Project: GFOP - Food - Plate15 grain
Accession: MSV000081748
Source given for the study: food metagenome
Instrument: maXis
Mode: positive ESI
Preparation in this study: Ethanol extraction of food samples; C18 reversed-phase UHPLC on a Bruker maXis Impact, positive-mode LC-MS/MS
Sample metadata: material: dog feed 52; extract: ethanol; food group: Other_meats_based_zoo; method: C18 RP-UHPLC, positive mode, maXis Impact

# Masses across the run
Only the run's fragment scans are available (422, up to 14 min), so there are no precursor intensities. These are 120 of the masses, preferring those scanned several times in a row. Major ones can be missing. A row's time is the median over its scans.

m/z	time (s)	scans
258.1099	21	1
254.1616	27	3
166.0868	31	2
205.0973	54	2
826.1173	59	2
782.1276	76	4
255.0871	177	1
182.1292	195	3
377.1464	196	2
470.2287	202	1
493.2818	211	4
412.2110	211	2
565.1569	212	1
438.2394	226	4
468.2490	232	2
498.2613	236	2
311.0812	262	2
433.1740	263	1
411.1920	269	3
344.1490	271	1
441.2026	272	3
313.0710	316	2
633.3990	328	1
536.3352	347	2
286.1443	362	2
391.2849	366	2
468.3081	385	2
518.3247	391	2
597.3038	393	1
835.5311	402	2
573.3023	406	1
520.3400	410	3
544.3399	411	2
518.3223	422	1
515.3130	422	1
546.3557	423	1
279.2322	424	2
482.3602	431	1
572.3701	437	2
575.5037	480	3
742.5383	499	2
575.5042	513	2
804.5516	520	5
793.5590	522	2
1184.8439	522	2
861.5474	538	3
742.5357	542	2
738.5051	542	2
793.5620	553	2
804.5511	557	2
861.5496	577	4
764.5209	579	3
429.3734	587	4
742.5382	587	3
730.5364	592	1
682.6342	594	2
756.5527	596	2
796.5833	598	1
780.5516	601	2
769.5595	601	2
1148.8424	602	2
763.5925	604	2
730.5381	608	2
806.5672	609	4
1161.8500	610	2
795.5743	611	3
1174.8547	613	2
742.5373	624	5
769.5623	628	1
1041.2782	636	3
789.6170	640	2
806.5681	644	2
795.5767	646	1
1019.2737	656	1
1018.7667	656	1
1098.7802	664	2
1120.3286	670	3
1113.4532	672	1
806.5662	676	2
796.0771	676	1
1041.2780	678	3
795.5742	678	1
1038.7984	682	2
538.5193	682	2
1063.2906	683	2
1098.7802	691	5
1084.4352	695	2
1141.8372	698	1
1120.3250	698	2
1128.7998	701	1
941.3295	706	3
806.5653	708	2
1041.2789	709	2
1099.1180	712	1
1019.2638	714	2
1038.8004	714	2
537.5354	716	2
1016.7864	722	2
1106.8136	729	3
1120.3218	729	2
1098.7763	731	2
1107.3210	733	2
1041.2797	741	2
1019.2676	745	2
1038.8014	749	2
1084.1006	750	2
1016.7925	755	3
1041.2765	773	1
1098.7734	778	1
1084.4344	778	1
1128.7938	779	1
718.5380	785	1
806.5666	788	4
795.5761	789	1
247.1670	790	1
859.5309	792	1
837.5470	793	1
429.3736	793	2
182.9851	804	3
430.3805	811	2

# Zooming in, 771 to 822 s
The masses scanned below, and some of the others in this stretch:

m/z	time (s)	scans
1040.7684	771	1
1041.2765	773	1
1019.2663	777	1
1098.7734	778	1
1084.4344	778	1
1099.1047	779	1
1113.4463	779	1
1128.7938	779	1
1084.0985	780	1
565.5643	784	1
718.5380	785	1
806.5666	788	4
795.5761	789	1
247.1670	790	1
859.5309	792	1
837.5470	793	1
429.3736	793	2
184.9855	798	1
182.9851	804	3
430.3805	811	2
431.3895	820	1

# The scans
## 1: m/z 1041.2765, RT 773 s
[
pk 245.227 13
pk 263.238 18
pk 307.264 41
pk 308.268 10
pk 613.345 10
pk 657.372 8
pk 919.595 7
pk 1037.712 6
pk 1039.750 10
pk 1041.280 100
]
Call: No formula scored well. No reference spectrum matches.

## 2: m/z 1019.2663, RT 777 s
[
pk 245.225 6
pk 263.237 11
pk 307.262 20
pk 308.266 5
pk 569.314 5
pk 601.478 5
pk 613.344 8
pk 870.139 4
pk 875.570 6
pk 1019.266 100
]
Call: No formula scored well. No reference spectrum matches.

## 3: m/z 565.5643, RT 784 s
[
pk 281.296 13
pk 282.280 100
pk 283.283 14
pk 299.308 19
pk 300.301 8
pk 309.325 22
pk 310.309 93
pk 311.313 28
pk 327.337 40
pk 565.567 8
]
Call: Tentative composition C36H73N2O2+. This spectrum alone may not be enough to confirm it.

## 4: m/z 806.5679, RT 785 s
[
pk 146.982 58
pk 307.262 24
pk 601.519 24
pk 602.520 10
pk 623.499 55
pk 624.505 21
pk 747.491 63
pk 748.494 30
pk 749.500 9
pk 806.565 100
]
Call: Tentative composition C44H82NNaO8P+.

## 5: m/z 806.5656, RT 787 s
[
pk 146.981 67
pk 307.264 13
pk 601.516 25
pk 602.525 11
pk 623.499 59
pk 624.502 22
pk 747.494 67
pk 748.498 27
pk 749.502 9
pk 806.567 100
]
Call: Tentative composition C44H82NNaO8P+. Class: Glycerophospholipids.
Peak formulas, by exact mass:
806.567 precursor
747.494 C41H73NaO8P+
601.516 C37H70NaO4+
307.264 C20H35O2+
146.981 C2H5NaO4P+

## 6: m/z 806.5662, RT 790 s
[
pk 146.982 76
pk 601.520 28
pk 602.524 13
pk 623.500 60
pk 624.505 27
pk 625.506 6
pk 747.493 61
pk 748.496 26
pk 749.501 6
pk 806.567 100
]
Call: Tentative composition C44H82NNaO8P+.
Peak formulas, by exact mass:
806.567 precursor
747.493 C41H73NaO8P+
146.982 C2H5NaO4P+

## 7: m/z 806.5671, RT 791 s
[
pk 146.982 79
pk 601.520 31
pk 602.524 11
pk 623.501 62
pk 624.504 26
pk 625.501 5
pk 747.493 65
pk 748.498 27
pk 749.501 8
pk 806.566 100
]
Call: Tentative composition C44H82NNaO8P+.
Peak formulas, by exact mass:
806.566 precursor
747.493 C41H73NaO8P+
146.982 C2H5NaO4P+

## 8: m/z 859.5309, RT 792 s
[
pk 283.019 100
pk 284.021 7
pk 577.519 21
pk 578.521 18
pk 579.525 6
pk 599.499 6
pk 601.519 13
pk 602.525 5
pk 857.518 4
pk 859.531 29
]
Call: C43H81NaO13P+; most likely C43H81O13P as [M+Na]+. No structure assigned.
Peak formulas, by exact mass:
859.531 precursor
283.019 C6H13NaO9P+

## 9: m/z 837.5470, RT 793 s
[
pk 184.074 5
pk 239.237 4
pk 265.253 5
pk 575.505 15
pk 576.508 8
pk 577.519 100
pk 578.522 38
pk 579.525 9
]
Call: Comes out with scan 8, and the two masses fit one molecule, C43H81O13P, as [M+Na]+ there and [M+H]+ here. So this ion is probably C43H82O13P+.
Peak formulas, by exact mass:
577.519 C37H69O4+
575.505 C37H67O4+
265.253 C18H33O+
239.237 C16H31O+

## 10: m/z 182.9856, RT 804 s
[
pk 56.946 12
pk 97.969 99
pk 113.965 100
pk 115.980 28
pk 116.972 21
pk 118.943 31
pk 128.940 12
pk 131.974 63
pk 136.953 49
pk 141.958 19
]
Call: Likely inorganic or metal-containing ion.

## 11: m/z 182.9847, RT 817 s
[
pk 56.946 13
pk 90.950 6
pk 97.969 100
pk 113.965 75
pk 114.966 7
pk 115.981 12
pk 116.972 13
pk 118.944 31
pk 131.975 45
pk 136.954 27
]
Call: Likely inorganic or metal-containing ion.

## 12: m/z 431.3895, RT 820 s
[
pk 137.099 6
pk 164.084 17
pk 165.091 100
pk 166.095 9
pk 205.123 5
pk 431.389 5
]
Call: alpha-Tocopherol, Cc1c(C)c2c(c(C)c1O)CCC(C)(CCCC(C)CCCC(C)CCCC(C)C)O2 or a close isomer (C29H50O2, [M+H]+).
Peak formulas, by exact mass:
431.389 precursor
205.123 C13H17O2+
165.091 C10H13O2+
164.084 C10H12O2+•
Ranked candidates for C29H50O2 [M+H]+:
alpha-Tocopherol, Cc1c(C)c2c(c(C)c1O)CCC(C)(CCCC(C)CCCC(C)CCCC(C)C)O2: 0.13
none of these: 0.87

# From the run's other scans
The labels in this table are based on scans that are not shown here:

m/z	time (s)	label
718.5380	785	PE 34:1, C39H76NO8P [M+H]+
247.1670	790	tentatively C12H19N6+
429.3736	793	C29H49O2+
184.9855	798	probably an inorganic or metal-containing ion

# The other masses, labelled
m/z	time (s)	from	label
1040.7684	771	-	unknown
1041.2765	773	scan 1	unknown
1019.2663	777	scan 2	unknown
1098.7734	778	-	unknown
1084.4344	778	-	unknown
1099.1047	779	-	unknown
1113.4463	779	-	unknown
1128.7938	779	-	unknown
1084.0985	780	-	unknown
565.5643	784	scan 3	tentatively C36H73N2O2+
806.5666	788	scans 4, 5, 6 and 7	tentatively C44H82NNaO8P+
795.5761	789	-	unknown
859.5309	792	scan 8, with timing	probably [M+Na]+ of the molecule that gives 837.5470 (C43H81O13P)
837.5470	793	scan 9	probably C43H81O13P [M+H]+
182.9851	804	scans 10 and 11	probably an inorganic or metal-containing ion
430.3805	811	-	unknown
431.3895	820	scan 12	alpha-Tocopherol or an isomer, C29H50O2 [M+H]+

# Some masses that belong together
- At 793 s, 2 masses probably come from one molecule, C43H81O13P: 837.5470 [M+H]+ and 859.5309 [M+Na]+.